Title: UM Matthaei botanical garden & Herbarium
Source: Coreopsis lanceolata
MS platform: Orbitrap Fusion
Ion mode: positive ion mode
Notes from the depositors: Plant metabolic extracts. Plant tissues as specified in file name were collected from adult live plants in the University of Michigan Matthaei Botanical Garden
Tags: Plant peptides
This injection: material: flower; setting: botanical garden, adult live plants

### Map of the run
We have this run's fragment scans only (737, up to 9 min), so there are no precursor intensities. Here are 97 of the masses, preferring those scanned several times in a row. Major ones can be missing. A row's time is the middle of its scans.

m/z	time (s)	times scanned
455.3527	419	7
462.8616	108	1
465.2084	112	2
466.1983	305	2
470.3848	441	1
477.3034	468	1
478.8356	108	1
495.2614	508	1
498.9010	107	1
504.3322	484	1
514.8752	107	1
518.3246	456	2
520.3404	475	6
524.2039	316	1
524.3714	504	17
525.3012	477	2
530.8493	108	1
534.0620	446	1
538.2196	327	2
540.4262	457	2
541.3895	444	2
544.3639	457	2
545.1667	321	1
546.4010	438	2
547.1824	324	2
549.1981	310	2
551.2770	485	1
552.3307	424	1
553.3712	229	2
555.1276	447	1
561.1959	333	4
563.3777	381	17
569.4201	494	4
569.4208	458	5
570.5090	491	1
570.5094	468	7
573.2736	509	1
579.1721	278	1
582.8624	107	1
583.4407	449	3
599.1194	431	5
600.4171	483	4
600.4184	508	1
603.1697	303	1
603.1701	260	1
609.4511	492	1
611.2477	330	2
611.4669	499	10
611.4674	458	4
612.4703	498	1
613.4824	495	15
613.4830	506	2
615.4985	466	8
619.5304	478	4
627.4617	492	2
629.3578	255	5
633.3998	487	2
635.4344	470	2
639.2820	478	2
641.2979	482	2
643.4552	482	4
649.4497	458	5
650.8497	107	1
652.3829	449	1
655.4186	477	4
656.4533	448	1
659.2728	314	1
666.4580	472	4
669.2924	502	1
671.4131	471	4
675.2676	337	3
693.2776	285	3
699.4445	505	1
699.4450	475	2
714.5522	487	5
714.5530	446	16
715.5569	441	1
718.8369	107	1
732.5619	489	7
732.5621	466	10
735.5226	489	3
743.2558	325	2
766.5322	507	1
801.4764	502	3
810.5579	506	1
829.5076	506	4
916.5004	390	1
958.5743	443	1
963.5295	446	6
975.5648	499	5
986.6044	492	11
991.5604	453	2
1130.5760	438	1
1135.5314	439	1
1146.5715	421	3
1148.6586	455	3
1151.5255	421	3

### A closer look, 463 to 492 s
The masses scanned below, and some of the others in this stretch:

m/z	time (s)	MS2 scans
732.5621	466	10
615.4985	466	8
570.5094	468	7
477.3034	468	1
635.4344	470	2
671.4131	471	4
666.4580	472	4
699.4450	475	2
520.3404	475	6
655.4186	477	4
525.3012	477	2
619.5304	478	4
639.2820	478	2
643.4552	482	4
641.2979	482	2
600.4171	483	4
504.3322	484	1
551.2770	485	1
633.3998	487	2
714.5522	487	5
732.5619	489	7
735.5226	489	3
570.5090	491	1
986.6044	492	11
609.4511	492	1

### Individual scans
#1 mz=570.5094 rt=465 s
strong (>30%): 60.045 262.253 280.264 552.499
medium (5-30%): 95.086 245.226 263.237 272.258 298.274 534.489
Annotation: Composition C34H68NO5+; not identified further. (p = 1.00).
Peaks: 552.499 = C34H66NO4+ loss of H2O; 534.489 = C34H64NO3+ loss of 2 H2O; 298.274 = C18H36NO2+; 280.264 = C18H34NO+; 272.258 = C16H34NO2+; 263.237 = C18H31O+; 262.253 = C18H32N+; 245.226 = C18H29+; 95.086 = C7H11+; 60.045 = C2H6NO+

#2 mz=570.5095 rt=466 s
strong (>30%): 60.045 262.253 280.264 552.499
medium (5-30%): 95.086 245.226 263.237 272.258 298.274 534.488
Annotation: Composition C34H68NO5+; not identified further. (p = 1.00).
Peaks: 552.499 = C34H66NO4+ loss of H2O; 534.488 = C34H64NO3+ loss of 2 H2O; 298.274 = C18H36NO2+; 280.264 = C18H34NO+; 272.258 = C16H34NO2+; 263.237 = C18H31O+; 262.253 = C18H32N+; 245.226 = C18H29+; 95.086 = C7H11+; 60.045 = C2H6NO+

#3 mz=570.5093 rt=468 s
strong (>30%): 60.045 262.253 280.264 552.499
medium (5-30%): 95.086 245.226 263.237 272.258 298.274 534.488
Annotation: Composition C34H68NO5+; not identified further. (p = 1.00).
Peaks: 552.499 = C34H66NO4+ loss of H2O; 534.488 = C34H64NO3+ loss of 2 H2O; 298.274 = C18H36NO2+; 280.264 = C18H34NO+; 272.258 = C16H34NO2+; 263.237 = C18H31O+; 262.253 = C18H32N+; 245.226 = C18H29+; 95.086 = C7H11+; 60.045 = C2H6NO+

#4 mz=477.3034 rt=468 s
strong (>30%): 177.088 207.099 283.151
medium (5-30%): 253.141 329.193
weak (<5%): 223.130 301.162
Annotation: Unassigned.

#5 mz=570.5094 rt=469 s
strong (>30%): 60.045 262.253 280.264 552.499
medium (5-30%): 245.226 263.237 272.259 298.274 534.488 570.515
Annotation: Composition C34H68NO5+; not identified further. (p = 1.00).
Peaks: 570.515 = precursor; 552.499 = C34H66NO4+ loss of H2O; 534.488 = C34H64NO3+ loss of 2 H2O; 298.274 = C18H36NO2+; 280.264 = C18H34NO+; 272.259 = C16H34NO2+; 263.237 = C18H31O+; 262.253 = C18H32N+; 245.226 = C18H29+; 60.045 = C2H6NO+

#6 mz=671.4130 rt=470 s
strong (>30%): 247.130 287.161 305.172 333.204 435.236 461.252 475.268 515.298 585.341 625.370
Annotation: Ion formula probably C37H60NaO9+. (p = 0.69).
Peaks: 625.370 = C35H54NaO8+ loss of C2H6O; 515.298 = C28H44NaO7+ loss of C9H16O2; 435.236 = C22H36NaO7+; 333.204 = C18H30NaO4+; 305.172 = C16H26NaO4+; 287.161 = C16H24NaO3+; 247.130 = C13H20NaO3+

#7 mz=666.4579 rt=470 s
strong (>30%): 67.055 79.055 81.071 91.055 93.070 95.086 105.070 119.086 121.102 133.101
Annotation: Likely formula C37H60O9 ([M+NH4]+, ion C37H64NO9+). (p = 0.77).
Peaks: 133.101 = C10H13+; 121.102 = C9H13+; 119.086 = C9H11+; 105.070 = C8H9+; 95.086 = C7H11+; 93.070 = C7H9+; 91.055 = C7H7+; 81.071 = C6H9+; 79.055 = C6H7+; 67.055 = C5H7+

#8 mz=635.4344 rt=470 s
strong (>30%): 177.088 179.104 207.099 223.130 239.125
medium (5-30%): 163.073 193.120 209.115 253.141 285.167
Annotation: Ion formula probably C40H59O6+. This scan alone may not settle the call. Much of the strong signal is not assigned to this ion.

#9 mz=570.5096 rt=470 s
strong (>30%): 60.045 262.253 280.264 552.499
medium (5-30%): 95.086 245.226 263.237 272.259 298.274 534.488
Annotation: Composition C34H68NO5+; not identified further. (p = 1.00).
Peaks: 552.499 = C34H66NO4+ loss of H2O; 534.488 = C34H64NO3+ loss of 2 H2O; 298.274 = C18H36NO2+; 280.264 = C18H34NO+; 272.259 = C16H34NO2+; 263.237 = C18H31O+; 262.253 = C18H32N+; 245.226 = C18H29+; 95.086 = C7H11+; 60.045 = C2H6NO+

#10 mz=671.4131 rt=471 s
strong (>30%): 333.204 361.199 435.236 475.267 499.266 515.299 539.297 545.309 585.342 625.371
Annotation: Appears at about the same time as scan 7, and together they fit one molecule, C37H60O9, as [M+NH4]+ there and [M+Na]+ here. That would make the ion C37H60NaO9+.
Peaks: 625.371 = C35H54NaO8+ loss of C2H6O; 539.297 = C30H44NaO7+ loss of C7H16O2; 499.266 = C27H40NaO7+ loss of C10H20O2; 475.267 = C25H40NaO7+ loss of C12H20O2; 361.199 = C19H30NaO5+; 333.204 = C18H30NaO4+

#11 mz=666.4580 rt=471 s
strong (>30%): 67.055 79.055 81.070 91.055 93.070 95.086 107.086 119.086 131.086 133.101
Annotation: Likely formula C37H60O9 ([M+NH4]+, ion C37H64NO9+). (p = 0.77).
Peaks: 133.101 = C10H13+; 131.086 = C10H11+; 119.086 = C9H11+; 107.086 = C8H11+; 95.086 = C7H11+; 93.070 = C7H9+; 91.055 = C7H7+; 81.070 = C6H9+; 79.055 = C6H7+; 67.055 = C5H7+

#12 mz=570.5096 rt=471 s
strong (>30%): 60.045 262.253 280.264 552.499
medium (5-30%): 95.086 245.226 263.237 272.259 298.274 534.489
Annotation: Composition C34H68NO5+; not identified further. (p = 1.00).
Peaks: 552.499 = C34H66NO4+ loss of H2O; 534.489 = C34H64NO3+ loss of 2 H2O; 298.274 = C18H36NO2+; 280.264 = C18H34NO+; 272.259 = C16H34NO2+; 263.237 = C18H31O+; 262.253 = C18H32N+; 245.226 = C18H29+; 95.086 = C7H11+; 60.045 = C2H6NO+

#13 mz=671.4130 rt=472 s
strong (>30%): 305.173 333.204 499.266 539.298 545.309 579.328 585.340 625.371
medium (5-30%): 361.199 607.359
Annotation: Elutes with scan 7, and the two masses fit one molecule, C37H60O9, as [M+NH4]+ there and [M+Na]+ here. The ion is then C37H60NaO9+.
Peaks: 625.371 = C35H54NaO8+ loss of C2H6O; 585.340 = C32H50NaO8+ loss of C5H10O; 539.298 = C30H44NaO7+ loss of C7H16O2; 499.266 = C27H40NaO7+ loss of C10H20O2; 361.199 = C19H30NaO5+; 333.204 = C18H30NaO4+; 305.173 = C16H26NaO4+

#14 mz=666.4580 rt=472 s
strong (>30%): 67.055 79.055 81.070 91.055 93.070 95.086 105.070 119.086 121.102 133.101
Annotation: Likely formula C37H60O9 ([M+NH4]+, ion C37H64NO9+). (p = 0.77).
Peaks: 133.101 = C10H13+; 121.102 = C9H13+; 119.086 = C9H11+; 105.070 = C8H9+; 95.086 = C7H11+; 93.070 = C7H9+; 91.055 = C7H7+; 81.070 = C6H9+; 79.055 = C6H7+; 67.055 = C5H7+

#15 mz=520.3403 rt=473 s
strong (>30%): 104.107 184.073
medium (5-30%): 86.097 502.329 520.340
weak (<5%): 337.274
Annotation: lysophosphatidylcholine; LPC 18:2; C26H50NO7P; [M+H]+.
Peaks: 520.340 = precursor; 502.329 = C26H49NO6P+ loss of H2O; 184.073 = C5H15NO4P+; 104.107 = C5H14NO+; 86.097 = C5H12N+

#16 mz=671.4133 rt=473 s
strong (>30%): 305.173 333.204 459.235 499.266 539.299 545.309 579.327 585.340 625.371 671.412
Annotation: Appears at about the same time as scan 7, and the two masses fit one molecule, C37H60O9, as [M+NH4]+ there and [M+Na]+ here. So this ion is probably C37H60NaO9+.
Peaks: 671.412 = precursor; 625.371 = C35H54NaO8+ loss of C2H6O; 539.299 = C30H44NaO7+ loss of C7H16O2; 499.266 = C27H40NaO7+ loss of C10H20O2; 459.235 = C24H36NaO7+; 333.204 = C18H30NaO4+; 305.173 = C16H26NaO4+

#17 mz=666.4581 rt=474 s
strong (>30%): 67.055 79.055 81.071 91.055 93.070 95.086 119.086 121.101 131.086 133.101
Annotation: Level 3: related to the [M+NH4]+ ion of a known compound, CC(=CCCC(C)C1CC(O)C2(C)C3CCC4C(C)(C)C(OC5OCC(O)C(O)C5O)CCC45CC35CC(O)C12C)C(=O)O, with +C2H4 (+28.0313 Da). Likely C37H60O9, observed as [M+NH4]+. The link is tentative.
Peaks: 133.101 = C10H13+; 131.086 = C10H11+; 121.101 = C9H13+; 119.086 = C9H11+; 95.086 = C7H11+; 93.070 = C7H9+; 91.055 = C7H7+; 81.071 = C6H9+; 79.055 = C6H7+; 67.055 = C5H7+

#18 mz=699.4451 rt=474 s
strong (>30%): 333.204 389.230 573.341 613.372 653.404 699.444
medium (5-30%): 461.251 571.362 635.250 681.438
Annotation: Ranked ion formulas (unconfirmed): C43H57F2N4O2+, score 0.16. Precursor loses C2H6O to 653.404.

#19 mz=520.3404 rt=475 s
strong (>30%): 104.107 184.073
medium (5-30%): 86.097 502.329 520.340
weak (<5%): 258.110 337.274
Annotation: Level 3: LPC 18:2 | C26H50NO7P | [M+H]+. The chain is known only by its carbons and double bonds.
Peaks: 520.340 = precursor; 502.329 = C26H49NO6P+ loss of H2O; 184.073 = C5H15NO4P+; 104.107 = C5H14NO+; 86.097 = C5H12N+

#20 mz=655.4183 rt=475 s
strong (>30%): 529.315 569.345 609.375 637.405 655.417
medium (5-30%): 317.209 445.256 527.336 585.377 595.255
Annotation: Likely formula C37H60O8 ([M+Na]+, ion C37H60NaO8+). (p = 0.87).
Peaks: 655.417 = precursor; 637.405 = C37H58NaO7+ loss of H2O; 609.375 = C35H54NaO7+ loss of C2H6O; 445.256 = C24H38NaO6+; 317.209 = C18H30NaO3+

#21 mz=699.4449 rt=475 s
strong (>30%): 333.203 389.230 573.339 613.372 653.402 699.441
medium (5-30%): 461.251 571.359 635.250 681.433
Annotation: Ranked ion formulas (unconfirmed): C36H63N2O11+, score 0.12. Precursor loses H2O to 681.433, C2H6O to 653.402.

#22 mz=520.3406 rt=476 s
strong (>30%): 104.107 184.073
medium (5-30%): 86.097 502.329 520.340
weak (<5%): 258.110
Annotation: Fragments are those of a lysophosphatidylcholine. Mass fits LPC 18:2, C26H50NO7P, as [M+H]+.
Peaks: 520.340 = precursor; 502.329 = C26H49NO6P+ loss of H2O; 184.073 = C5H15NO4P+; 104.107 = C5H14NO+; 86.097 = C5H12N+

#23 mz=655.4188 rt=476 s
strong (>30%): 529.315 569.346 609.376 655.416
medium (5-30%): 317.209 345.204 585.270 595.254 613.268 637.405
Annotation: Likely formula C37H60O8 ([M+Na]+, ion C37H60NaO8+). (p = 0.87).
Peaks: 655.416 = precursor; 637.405 = C37H58NaO7+ loss of H2O; 609.376 = C35H54NaO7+ loss of C2H6O; 345.204 = C19H30NaO4+; 317.209 = C18H30NaO3+

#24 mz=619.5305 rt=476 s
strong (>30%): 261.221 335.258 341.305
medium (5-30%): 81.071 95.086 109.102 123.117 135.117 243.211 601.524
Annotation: Likely formula C39H70O5 ([M+H]+, ion C39H71O5+). (p = 1.00).
Peaks: 341.305 = C21H41O3+; 335.258 = C21H35O3+; 261.221 = C18H29O+; 243.211 = C18H27+; 135.117 = C10H15+; 123.117 = C9H15+; 109.102 = C8H13+; 95.086 = C7H11+; 81.071 = C6H9+

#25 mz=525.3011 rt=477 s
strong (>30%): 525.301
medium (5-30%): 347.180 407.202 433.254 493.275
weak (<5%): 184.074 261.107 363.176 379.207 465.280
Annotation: Ranked ion formulas (unconfirmed): C35H41O4+, score 0.45. Precursor loses CH4O to 493.275, C2H4O2 to 465.280.

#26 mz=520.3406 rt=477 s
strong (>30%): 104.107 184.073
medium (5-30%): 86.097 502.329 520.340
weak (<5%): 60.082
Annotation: Fragments are those of a lysophosphatidylcholine. Mass fits LPC 18:2, C26H50NO7P, as [M+H]+.
Peaks: 520.340 = precursor; 502.329 = C26H49NO6P+ loss of H2O; 184.073 = C5H15NO4P+; 104.107 = C5H14NO+; 86.097 = C5H12N+

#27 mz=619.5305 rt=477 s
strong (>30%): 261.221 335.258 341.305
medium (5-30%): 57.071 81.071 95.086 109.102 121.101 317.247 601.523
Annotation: Likely formula C39H70O5 ([M+H]+, ion C39H71O5+). (p = 1.00). Class: Glycerolipids.
Peaks: 341.305 = C21H41O3+; 335.258 = C21H35O3+; 317.247 = C21H33O2+; 261.221 = C18H29O+; 121.101 = C9H13+; 109.102 = C8H13+; 95.086 = C7H11+; 81.071 = C6H9+; 57.071 = C4H9+

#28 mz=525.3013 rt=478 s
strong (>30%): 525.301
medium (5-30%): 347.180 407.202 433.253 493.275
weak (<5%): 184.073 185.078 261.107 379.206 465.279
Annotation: Precursor loses CH4O to 493.275, C2H4O2 to 465.279.

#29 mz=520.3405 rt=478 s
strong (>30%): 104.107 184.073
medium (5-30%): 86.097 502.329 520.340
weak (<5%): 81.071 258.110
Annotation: lysophosphatidylcholine; LPC 18:2; C26H50NO7P; [M+H]+.
Peaks: 520.340 = precursor; 502.329 = C26H49NO6P+ loss of H2O; 184.073 = C5H15NO4P+; 104.107 = C5H14NO+; 86.097 = C5H12N+

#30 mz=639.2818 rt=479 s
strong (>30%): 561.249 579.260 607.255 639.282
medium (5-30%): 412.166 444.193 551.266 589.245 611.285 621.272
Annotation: Likely formula C36H38N4O7 ([M+H]+, ion C36H39N4O7+). (p = 0.74).
Peaks: 639.282 = precursor; 621.272 = C36H37N4O6+ loss of H2O; 611.285 = C35H39N4O6+ loss of CO; 607.255 = C35H35N4O6+ loss of CH4O; 589.245 = C35H33N4O5+; 579.260 = C34H35N4O5+ loss of C2H4O2; 561.249 = C34H33N4O4+ loss of C2H6O3; 551.266 = C33H35N4O4+ loss of C3H4O3; 444.193 = C26H26N3O4+ loss of C10H13NO3; 412.166 = C25H22N3O3+
Possible structures (probability): 27% C=CC1=C(C)C(C=C2N=C(C3=c4[nH]c(=Cc5[nH]c(C=O)c(C)c5CC)c(C)c4C(=O)C3C(=O)OC)C(CCC(=O)OC)C2C)=NC1=O as [M+H]+; 4% C=CC1=C(C)C(=Cc2[nH]c(C3c4[nH]c(Cc5[nH]c(C=O)c(C)c5CCO)c(C)c4C(=O)C3C(=O)OC)c(CCC(=O)OC)c2C)NC1=O as [M+H-H2O]+; 69% none of these

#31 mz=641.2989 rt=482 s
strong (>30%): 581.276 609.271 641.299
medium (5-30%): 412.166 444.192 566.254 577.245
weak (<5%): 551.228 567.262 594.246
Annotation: Likely formula C36H40N4O7 ([M+H]+, ion C36H41N4O7+). (p = 0.98). Class: Tetrapyrroles and derivatives.
Peaks: 641.299 = precursor; 609.271 = C35H37N4O6+ loss of CH4O; 581.276 = C34H37N4O5+ loss of C2H4O2; 577.245 = C34H33N4O5+; 567.262 = C33H35N4O5+ loss of C3H6O2; 566.254 = C35H36NO6+ loss of CH5N3O; 444.192 = C26H26N3O4+ loss of C10H15NO3; 412.166 = C25H22N3O3+
Possible structures for C36H40N4O7 [M+H]+ (probability): 12% CCC1=C(C)C2=CC3=NC(=C(C)C3=CO)C=C3NC(=C(CC(=O)OC)C4=NC(=CC1=N2)C(C)=C4C(=O)OC)C(CCC(=O)OC)C3C; 8% C=CC1=C(C)C(=CC2=NC(=C3c4[nH]c(Cc5[nH]c(C=O)c(C)c5CC)c(C)c4C(=O)C3C(=O)OC)C(CCC(=O)OC)C2C)NC1=O; 80% none of these

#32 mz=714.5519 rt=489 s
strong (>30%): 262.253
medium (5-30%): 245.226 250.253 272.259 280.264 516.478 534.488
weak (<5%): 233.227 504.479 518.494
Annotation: Tentatively the lipid HexCer 34:2;O3 (C40H75NO9, [M+H]+). (p = 0.63).
Peaks: 534.488 = C34H64NO3+ loss of C6H12O6; 518.494 = C34H64NO2+ loss of C6H12O7; 516.478 = C34H62NO2+ loss of C6H14O7; 504.479 = C33H62NO2+; 280.264 = C18H34NO+; 272.259 = C16H34NO2+; 262.253 = C18H32N+; 250.253 = C17H32N+; 245.226 = C18H29+; 233.227 = C17H29+

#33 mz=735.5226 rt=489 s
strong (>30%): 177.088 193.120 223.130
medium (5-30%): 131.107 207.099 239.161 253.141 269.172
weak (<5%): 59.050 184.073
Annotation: Ranked ion formulas (unconfirmed): C37H76NaO12+, score 0.27. By mass alone: 131.107 C7H15O2+.

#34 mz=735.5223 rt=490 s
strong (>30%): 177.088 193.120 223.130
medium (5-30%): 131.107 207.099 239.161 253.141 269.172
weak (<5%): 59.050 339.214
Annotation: Ranked ion formulas (unconfirmed): C37H76NaO12+, score 0.11. By mass alone: 131.107 C7H15O2+.

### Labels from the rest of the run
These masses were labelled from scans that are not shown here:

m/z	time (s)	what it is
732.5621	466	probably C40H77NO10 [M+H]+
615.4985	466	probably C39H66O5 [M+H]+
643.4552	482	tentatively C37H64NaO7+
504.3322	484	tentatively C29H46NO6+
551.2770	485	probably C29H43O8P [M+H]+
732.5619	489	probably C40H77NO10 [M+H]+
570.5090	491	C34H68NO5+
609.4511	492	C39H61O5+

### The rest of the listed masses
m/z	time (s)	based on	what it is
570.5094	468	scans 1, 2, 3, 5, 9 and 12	C34H68NO5+
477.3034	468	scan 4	not assigned
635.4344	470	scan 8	tentatively C40H59O6+ (the spectrum may be mixed)
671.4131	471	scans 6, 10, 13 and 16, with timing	probably [M+Na]+ of the molecule that gives 666.4580 (C37H60O9)
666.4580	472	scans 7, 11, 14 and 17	probably C37H60O9 [M+NH4]+
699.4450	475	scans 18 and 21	not assigned
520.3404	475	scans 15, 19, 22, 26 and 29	LPC 18:2, C26H50NO7P [M+H]+
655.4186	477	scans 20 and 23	probably C37H60O8 [M+Na]+
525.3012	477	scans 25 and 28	not assigned
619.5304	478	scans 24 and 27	probably C39H70O5 [M+H]+
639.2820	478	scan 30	probably C36H38N4O7 [M+H]+
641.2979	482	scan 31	probably C36H40N4O7 [M+H]+
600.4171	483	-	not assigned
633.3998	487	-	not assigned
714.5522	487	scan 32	tentatively HexCer 34:2;O3, C40H75NO9 [M+H]+
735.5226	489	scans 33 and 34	not assigned
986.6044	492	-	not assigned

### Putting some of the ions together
- At 472 s, 2 masses probably come from one molecule, C37H60O9: 666.4580 [M+NH4]+ and 671.4131 [M+Na]+.